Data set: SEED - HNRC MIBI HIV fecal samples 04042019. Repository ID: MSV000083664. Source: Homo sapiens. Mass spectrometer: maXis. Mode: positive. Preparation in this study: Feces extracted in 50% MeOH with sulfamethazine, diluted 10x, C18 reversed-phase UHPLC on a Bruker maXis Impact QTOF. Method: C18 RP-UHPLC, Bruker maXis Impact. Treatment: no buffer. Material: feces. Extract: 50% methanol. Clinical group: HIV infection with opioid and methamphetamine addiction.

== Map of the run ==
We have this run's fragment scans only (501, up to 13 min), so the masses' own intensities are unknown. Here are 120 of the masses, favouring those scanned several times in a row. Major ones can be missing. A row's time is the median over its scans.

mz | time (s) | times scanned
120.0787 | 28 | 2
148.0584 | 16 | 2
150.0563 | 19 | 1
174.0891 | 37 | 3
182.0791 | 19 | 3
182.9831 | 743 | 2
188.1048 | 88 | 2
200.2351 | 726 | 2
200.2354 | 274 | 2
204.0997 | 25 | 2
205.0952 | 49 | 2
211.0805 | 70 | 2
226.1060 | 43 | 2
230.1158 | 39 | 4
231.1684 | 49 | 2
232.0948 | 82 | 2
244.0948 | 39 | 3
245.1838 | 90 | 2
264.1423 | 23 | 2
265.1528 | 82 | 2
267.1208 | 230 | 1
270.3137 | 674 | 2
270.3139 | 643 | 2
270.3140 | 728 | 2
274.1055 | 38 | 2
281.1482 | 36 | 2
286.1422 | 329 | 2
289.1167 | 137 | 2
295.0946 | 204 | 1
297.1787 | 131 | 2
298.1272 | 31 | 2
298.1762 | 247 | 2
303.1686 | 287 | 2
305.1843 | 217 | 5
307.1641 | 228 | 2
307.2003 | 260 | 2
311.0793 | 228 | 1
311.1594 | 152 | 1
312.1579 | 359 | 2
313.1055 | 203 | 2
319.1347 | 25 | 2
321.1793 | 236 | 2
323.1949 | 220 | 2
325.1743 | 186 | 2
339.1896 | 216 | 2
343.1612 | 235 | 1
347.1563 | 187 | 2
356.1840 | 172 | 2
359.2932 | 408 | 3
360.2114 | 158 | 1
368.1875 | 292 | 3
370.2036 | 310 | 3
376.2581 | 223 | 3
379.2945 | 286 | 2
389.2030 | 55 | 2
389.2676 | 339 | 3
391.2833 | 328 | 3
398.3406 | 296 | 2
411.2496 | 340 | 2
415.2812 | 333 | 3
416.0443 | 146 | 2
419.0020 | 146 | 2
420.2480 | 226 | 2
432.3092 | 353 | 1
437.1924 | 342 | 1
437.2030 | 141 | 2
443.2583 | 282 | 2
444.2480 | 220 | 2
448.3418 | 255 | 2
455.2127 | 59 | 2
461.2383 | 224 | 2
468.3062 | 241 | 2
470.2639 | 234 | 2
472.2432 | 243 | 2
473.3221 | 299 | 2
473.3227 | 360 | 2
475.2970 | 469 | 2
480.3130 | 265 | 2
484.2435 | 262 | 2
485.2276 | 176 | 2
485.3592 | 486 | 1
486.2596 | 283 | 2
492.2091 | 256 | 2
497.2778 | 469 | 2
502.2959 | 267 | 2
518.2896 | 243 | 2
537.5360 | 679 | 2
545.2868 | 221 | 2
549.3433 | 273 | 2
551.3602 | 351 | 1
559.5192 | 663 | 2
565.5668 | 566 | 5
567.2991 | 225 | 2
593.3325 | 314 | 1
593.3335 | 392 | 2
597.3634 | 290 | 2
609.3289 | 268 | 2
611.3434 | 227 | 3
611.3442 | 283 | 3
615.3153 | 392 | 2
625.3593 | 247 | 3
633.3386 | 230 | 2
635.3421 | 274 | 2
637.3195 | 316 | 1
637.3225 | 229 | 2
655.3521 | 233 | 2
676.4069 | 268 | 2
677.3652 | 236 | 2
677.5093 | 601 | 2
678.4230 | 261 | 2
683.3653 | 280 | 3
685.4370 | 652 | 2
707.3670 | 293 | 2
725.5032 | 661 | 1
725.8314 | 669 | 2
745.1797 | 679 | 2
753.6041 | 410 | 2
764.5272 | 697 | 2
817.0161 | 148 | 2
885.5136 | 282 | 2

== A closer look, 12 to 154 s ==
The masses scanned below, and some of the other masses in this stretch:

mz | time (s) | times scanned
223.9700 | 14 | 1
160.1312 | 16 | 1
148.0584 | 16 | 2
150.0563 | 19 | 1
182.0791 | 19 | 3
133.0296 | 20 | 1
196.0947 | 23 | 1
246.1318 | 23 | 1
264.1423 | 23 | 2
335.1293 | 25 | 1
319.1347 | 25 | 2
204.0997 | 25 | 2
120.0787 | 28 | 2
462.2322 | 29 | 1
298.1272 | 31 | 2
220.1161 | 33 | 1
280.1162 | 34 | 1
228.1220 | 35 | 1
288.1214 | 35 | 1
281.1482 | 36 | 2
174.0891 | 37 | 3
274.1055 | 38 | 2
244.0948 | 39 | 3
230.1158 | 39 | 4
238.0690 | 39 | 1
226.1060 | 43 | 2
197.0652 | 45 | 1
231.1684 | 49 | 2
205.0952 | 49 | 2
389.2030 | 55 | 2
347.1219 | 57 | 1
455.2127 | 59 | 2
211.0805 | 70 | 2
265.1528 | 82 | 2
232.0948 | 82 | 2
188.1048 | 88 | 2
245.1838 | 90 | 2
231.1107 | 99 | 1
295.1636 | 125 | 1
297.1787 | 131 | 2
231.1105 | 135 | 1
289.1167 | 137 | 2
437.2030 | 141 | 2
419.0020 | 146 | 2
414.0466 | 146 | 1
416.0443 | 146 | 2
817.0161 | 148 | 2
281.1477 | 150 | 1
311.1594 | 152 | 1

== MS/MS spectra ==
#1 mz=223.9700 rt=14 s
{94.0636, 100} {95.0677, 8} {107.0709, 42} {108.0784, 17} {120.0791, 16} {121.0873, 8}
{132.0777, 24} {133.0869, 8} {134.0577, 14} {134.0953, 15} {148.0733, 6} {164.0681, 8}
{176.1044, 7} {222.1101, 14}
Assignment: Not annotated.

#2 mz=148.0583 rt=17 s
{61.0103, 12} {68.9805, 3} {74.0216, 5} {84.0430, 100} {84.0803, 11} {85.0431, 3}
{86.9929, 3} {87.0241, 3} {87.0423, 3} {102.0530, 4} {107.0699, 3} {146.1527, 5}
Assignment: Losses from the precursor: CH2O2 + H2O to 84.0430. Low-mass fragments fit 84.0430 C4H6NO+. Often a marker: 84.0430 (glutamate or glutamine fragment); isomers are possible.

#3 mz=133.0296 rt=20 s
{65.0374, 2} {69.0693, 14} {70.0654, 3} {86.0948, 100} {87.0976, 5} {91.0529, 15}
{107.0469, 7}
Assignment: Low-mass fragments fit 69.0693 C5H9+.

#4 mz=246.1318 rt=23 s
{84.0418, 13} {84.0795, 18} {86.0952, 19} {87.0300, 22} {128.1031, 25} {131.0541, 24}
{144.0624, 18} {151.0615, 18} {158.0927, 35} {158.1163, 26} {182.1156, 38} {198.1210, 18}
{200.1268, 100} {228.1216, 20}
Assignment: Ion formula probably C11H20NO5+. (p = 0.75).
Peaks: m/z 84.0795 C5H10N+; m/z 86.0952 C5H12N+; m/z 151.0615 C8H9NO2+•; m/z 158.1163 C8H16NO2+ (C3H4O3 lost); m/z 182.1156 C10H16NO2+ (CH2O2 + H2O lost); m/z 200.1268 C10H18NO3+ (CH2O2 lost); m/z 228.1216 C11H18NO4+ (H2O lost)

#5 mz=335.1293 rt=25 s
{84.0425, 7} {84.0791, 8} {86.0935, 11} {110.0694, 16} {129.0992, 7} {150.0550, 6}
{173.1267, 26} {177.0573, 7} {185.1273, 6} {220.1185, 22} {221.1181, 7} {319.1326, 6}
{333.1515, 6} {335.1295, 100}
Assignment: Low-mass fragments fit 110.0694 C5H8N3+, 84.0791 C5H10N+. Often a marker: 110.0694 (histidine immonium), 84.0791 (lysine or pipecolate immonium); isomers are possible.

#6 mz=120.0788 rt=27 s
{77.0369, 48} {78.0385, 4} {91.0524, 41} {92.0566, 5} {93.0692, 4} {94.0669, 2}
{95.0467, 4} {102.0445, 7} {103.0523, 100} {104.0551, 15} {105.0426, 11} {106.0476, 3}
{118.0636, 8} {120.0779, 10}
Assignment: Losses from the precursor: NH3 to 103.0523. Low-mass fragments fit 118.0636 C8H8N+, 103.0523 C8H7+.

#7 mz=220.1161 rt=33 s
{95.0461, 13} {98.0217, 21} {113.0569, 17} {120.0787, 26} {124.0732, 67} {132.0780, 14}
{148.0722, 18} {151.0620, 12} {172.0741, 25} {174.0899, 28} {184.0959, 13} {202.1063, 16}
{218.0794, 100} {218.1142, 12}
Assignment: The ion is C9H18NO5+. A better scan would help confirm this.

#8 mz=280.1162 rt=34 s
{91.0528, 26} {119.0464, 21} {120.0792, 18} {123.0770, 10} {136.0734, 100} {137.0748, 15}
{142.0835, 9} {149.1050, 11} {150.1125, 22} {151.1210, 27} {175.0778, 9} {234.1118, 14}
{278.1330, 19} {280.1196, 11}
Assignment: Likely formula C14H17NO5 ([M+H]+, ion C14H18NO5+). (p = 0.72). Class: Carboxylic acids and derivatives. A better scan would help confirm this.
Peaks: m/z 91.0528 C7H7+; m/z 120.0792 C8H10N+; m/z 136.0734 C8H10NO+

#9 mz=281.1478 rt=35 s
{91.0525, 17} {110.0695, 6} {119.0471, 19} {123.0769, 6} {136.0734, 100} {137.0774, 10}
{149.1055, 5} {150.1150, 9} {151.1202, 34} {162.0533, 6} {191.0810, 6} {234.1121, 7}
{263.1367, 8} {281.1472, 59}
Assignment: [M+H]+ of C14H20N2O4: Tyrosyl-Valine, CC(C)C(NC(=O)C(N)Cc1ccc(O)cc1)C(=O)O, or an isomer much like it. (p = 0.91). Class: Carboxylic acids and derivatives. A better scan would help confirm this.
Peaks: m/z 91.0525 C7H7+; m/z 119.0471 C8H7O+; m/z 136.0734 C8H10NO+; m/z 149.1055 C9H13N2+; m/z 162.0533 C9H8NO2+; m/z 263.1367 C14H19N2O3+ (H2O lost); m/z 281.1472 C14H21N2O4+ precursor

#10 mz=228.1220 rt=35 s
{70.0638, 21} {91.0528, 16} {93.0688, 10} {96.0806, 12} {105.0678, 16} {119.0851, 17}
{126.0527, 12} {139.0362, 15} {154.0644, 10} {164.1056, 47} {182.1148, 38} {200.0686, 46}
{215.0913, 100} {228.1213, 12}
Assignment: Ion formula probably C11H18NO4+. (p = 0.85).
Peaks: m/z 70.0638 C4H8N+; m/z 91.0528 C7H7+; m/z 93.0688 C7H9+; m/z 96.0806 C6H10N+; m/z 105.0678 C8H9+; m/z 119.0851 C9H11+; m/z 126.0527 C6H8NO2+; m/z 164.1056 C10H14NO+ (CH2O2 + H2O lost); m/z 182.1148 C10H16NO2+ (CH2O2 lost); m/z 228.1213 C11H18NO4+ precursor

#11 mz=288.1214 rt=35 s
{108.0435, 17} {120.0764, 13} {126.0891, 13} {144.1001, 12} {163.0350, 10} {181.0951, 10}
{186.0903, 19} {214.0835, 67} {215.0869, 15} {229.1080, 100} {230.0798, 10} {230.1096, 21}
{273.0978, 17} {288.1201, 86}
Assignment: Ion formula probably C16H18NO4+. (p = 0.54).
Peaks: m/z 108.0435 C6H6NO+; m/z 126.0891 C7H12NO+; m/z 186.0903 C12H12NO+; m/z 214.0835 C13H12NO2+ (C3H6O2 lost); m/z 229.1080 C14H15NO2+•; m/z 230.0798 C13H12NO3+ (C3H6O lost); m/z 273.0978 C15H15NO4+•; m/z 288.1201 C16H18NO4+ precursor

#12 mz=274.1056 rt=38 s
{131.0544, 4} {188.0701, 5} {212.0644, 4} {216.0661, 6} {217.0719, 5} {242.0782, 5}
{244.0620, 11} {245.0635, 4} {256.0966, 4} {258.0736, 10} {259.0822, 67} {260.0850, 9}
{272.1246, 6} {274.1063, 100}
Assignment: Likely formula C15H15NO4 ([M+H]+, ion C15H16NO4+). A better scan would help confirm this. (p = 0.75).
Peaks: m/z 242.0782 C14H12NO3+ (CH4O lost); m/z 258.0736 C14H12NO4+ (CH4 lost); m/z 259.0822 C14H13NO4+•; m/z 274.1063 C15H16NO4+ precursor

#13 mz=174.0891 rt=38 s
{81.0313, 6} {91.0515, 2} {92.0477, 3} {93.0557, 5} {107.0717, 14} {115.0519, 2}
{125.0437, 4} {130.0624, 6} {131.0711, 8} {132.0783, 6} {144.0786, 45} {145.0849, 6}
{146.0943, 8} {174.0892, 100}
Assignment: Losses from the precursor: CO to 146.0943, CH2O to 144.0786, C2H2O to 132.0783. Low-mass fragments fit 146.0943 C10H12N+, 144.0786 C10H10N+, 92.0477 C6H6N+.

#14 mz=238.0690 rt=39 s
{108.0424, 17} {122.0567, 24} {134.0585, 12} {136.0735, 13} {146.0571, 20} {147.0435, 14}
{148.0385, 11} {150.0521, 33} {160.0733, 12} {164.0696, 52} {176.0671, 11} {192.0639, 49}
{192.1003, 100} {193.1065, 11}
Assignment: Likely formula C11H11NO5 ([M+H]+, ion C11H12NO5+).

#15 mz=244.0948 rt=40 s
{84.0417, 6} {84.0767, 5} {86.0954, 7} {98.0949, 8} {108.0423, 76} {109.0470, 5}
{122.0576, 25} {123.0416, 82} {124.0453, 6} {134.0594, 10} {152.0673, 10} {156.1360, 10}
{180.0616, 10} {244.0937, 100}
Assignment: The ion is C14H14NO3+. A better scan would help confirm this.

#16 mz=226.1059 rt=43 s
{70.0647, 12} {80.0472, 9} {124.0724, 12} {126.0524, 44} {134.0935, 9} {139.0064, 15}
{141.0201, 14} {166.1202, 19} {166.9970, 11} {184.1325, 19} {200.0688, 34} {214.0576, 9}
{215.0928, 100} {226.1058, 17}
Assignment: The ion is C11H16NO4+. A better scan would help confirm this. Some main peaks are unassigned, so the spectrum may be mixed.

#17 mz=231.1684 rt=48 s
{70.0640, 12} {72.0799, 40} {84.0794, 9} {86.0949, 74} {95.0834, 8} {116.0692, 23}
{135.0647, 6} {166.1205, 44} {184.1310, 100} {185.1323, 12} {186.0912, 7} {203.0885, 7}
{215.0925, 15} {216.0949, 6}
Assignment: Likely formula C11H22N2O3 ([M+H]+, ion C11H23N2O3+). (p = 0.75). Class: Carboxylic acids and derivatives. A better scan would help confirm this.
Peaks: m/z 70.0640 C4H8N+; m/z 72.0799 C4H10N+; m/z 84.0794 C5H10N+; m/z 86.0949 C5H12N+; m/z 116.0692 C5H10NO2+; m/z 166.1205 C10H16NO+; m/z 184.1310 C10H18NO2+ (CH5NO lost)

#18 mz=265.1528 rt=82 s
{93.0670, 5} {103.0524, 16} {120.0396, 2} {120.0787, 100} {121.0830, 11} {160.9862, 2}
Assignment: [M+H]+ of C14H20N2O3; probably Phenylalanylvaline, CC(C)C(NC(=O)C(N)Cc1ccccc1)C(=O)O or a near isomer. (p = 0.77). Class: Carboxylic acids and derivatives.
Peaks: m/z 103.0524 C8H7+; m/z 120.0787 C8H10N+

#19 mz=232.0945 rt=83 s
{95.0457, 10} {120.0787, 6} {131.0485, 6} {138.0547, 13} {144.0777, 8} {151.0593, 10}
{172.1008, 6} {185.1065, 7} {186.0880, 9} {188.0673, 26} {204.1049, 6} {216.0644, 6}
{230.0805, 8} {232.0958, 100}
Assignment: Losses from the precursor: CH2O2 to 186.0880. Low-mass fragments fit 120.0787 C8H10N+. Often a marker: 120.0787 (phenylalanine immonium); isomers are possible.

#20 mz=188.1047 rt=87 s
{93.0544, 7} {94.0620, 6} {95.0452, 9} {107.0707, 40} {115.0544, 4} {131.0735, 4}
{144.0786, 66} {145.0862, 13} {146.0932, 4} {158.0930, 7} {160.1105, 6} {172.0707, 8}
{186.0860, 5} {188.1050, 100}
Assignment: Losses from the precursor: CH2O to 158.0930. Low-mass fragments fit 160.1105 C11H14N+, 144.0786 C10H10N+, 93.0544 C3H9O3+.

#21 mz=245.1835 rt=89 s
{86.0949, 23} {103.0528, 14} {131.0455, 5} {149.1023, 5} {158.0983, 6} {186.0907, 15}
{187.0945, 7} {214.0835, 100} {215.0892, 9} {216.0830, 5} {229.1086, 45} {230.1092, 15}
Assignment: Ion formula probably C12H25N2O3+. A better scan would help confirm this. Some main peaks are unassigned, so the spectrum may be mixed.

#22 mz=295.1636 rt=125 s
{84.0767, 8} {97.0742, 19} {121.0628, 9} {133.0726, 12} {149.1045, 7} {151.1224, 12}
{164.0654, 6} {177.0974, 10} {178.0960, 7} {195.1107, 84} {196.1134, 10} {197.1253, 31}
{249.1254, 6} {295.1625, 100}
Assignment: [M+H]+ of C15H22N2O4; probably H-Tyr-Leu-OH, CC(C)CC(NC(=O)C(N)Cc1ccc(O)cc1)C(=O)O or a near isomer. (p = 0.83). Class: Carboxylic acids and derivatives. A better scan would help confirm this.
Ranked candidates for C15H22N2O4 [M+H]+: H-Tyr-Leu-OH, CC(C)CC(NC(=O)C(N)Cc1ccc(O)cc1)C(=O)O: 0.33; H-Tyr-Ile-OH, CCC(C)C(NC(=O)C(N)Cc1ccc(O)cc1)C(=O)O: 0.08; none of these: 0.59
Peaks: m/z 97.0742 C5H9N2+; m/z 121.0628 C8H9O+; m/z 151.1224 C9H15N2+; m/z 195.1107 C10H15N2O2+; m/z 197.1253 C10H17N2O2+ (C5H6O2 lost); m/z 295.1625 C15H23N2O4+ precursor

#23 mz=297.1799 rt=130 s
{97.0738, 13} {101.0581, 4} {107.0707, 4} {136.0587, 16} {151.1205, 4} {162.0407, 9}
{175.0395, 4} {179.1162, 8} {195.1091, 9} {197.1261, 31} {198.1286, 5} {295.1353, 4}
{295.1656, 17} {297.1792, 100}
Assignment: Ion formula probably C15H25N2O4+. (p = 0.80).
Peaks: m/z 101.0581 C5H9O2+; m/z 136.0587 C4H10NO4+; m/z 151.1205 C9H15N2+; m/z 162.0407 C8H6N2O2+•; m/z 179.1162 C10H15N2O+; m/z 197.1261 C10H17N2O2+; m/z 297.1792 C15H25N2O4+ precursor

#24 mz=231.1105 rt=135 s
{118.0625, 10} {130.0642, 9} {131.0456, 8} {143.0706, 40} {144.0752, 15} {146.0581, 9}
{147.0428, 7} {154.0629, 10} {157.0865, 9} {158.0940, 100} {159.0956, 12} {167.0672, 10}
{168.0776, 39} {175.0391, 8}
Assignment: Likely Tetrahydroharman-3-carboxylic acid, CC1NC(C(=O)O)Cc2c1[nH]c1ccccc21 (C13H14N2O2, [M+H]+). (p = 0.72). Class: Harmala alkaloids.
Ranked candidates for C13H14N2O2 [M+H]+: Tetrahydroharman-3-carboxylic acid, CC1NC(C(=O)O)Cc2c1[nH]c1ccccc21: 0.72; CC1c2c([nH]c3ccccc23)CNC1C(=O)O: 0.04; none of these: 0.24
Peaks: m/z 130.0642 C9H8N+ indolylmethyl (quinolinium); m/z 143.0706 C10H9N+•; m/z 146.0581 C9H8NO+ (C4H7NO lost); m/z 147.0428 C9H7O2+ (C4H8N2 lost); m/z 154.0629 C11H8N+ (C2H7NO2 lost); m/z 158.0940 C11H12N+ (C2H3NO2 lost)

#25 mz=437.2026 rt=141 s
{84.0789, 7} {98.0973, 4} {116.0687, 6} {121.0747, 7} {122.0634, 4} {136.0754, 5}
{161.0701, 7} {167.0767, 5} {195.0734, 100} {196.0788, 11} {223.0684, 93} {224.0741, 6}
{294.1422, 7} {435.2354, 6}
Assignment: Ion formula probably C20H29N4O7+. (p = 0.58).
Peaks: m/z 84.0789 C5H10N+; m/z 116.0687 C5H10NO2+; m/z 121.0747 C7H9N2+; m/z 161.0701 C9H9N2O+; m/z 195.0734 C9H11N2O3+; m/z 223.0684 C10H11N2O4+; m/z 294.1422 C14H20N3O4+

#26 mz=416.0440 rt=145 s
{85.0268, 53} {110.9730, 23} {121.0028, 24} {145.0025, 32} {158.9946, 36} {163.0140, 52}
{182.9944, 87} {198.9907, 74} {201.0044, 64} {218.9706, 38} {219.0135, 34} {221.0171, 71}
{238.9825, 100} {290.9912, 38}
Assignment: Ion formula probably C12H23Cl3NO8+. What was isolated is the M+2 isotope of that ion.

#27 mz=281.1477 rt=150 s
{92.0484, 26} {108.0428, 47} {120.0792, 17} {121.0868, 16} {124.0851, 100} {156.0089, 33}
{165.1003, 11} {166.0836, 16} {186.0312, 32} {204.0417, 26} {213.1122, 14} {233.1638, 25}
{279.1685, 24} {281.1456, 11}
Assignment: Low-mass fragments fit 124.0851 C6H10N3+, 120.0792 C8H10N+, 92.0484 C6H6N+. Often a marker: 120.0792 (phenylalanine immonium); isomers are possible.

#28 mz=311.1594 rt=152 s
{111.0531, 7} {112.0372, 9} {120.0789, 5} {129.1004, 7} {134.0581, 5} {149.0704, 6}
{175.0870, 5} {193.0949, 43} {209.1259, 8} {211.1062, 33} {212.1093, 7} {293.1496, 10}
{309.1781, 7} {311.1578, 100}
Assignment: Ion formula probably C15H23N2O5+. (p = 0.59).
Peaks: m/z 111.0531 C5H7N2O+; m/z 112.0372 C5H6NO2+; m/z 120.0789 C8H10N+; m/z 129.1004 C6H13N2O+; m/z 134.0581 C8H8NO+; m/z 193.0949 C10H13N2O2+; m/z 209.1259 C11H17N2O2+; m/z 211.1062 C10H15N2O3+; m/z 311.1578 C15H23N2O5+ precursor

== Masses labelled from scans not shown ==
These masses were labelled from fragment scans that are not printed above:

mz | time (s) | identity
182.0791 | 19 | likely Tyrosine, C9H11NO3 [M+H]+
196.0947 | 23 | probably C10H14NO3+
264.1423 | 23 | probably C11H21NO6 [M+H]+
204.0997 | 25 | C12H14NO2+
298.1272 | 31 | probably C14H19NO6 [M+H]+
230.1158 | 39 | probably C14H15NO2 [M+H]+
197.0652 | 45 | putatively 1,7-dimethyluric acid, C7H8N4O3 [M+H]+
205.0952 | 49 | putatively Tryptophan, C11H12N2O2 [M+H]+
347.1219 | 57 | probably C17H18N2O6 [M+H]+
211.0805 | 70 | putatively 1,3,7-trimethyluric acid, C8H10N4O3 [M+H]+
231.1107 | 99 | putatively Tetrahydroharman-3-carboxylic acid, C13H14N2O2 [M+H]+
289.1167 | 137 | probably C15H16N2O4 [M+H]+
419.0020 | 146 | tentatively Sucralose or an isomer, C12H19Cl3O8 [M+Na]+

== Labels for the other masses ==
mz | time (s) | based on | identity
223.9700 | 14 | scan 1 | unlabelled
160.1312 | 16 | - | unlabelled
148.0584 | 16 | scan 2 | unlabelled
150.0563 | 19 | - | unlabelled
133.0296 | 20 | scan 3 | unlabelled
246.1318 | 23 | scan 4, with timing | probably [M+H-H2O]+ of the molecule that gives 264.1423 (C11H21NO6)
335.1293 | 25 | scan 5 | unlabelled
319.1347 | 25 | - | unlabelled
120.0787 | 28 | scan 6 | unlabelled
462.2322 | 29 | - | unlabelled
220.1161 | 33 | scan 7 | probably C9H18NO5+
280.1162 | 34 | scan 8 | probably C14H17NO5 [M+H]+
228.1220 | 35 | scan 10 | tentatively C11H18NO4+
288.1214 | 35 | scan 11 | tentatively C16H18NO4+
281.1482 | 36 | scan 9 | likely Tyrosyl-Valine or an isomer, C14H20N2O4 [M+H]+
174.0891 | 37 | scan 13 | unlabelled
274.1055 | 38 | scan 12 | probably C15H15NO4 [M+H]+
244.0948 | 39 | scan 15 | probably C14H14NO3+
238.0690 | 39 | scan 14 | probably C11H11NO5 [M+H]+
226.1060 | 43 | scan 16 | probably C11H16NO4+ (the spectrum may be mixed)
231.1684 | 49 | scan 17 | probably C11H22N2O3 [M+H]+
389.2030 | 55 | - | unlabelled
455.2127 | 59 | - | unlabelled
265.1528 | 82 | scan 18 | likely Phenylalanylvaline or an isomer, C14H20N2O3 [M+H]+
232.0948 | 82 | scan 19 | unlabelled
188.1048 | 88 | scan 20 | unlabelled
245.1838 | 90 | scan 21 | tentatively C12H25N2O3+ (the spectrum may be mixed)
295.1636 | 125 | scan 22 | likely H-Tyr-Leu-OH or an isomer, C15H22N2O4 [M+H]+
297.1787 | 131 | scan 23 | tentatively C15H25N2O4+
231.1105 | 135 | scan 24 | likely Tetrahydroharman-3-carboxylic acid, C13H14N2O2 [M+H]+
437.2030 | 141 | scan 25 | tentatively C20H29N4O7+
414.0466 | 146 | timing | probably [M+NH4]+ of the molecule that gives 419.0020 (tentatively Sucralose or an isomer)
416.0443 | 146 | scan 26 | perhaps an isotope peak of C12H23Cl3NO8+
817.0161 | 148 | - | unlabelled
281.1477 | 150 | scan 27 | unlabelled
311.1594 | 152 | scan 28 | tentatively C15H23N2O5+

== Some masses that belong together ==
- At 23 s, 2 masses probably come from one molecule, C11H21NO6: 264.1423 [M+H]+ and 246.1318 [M+H-H2O]+.
- At 146 s, 2 masses probably come from one molecule, tentatively Sucralose or an isomer (C12H19Cl3O8): 419.0020 [M+Na]+ and 414.0466 [M+NH4]+.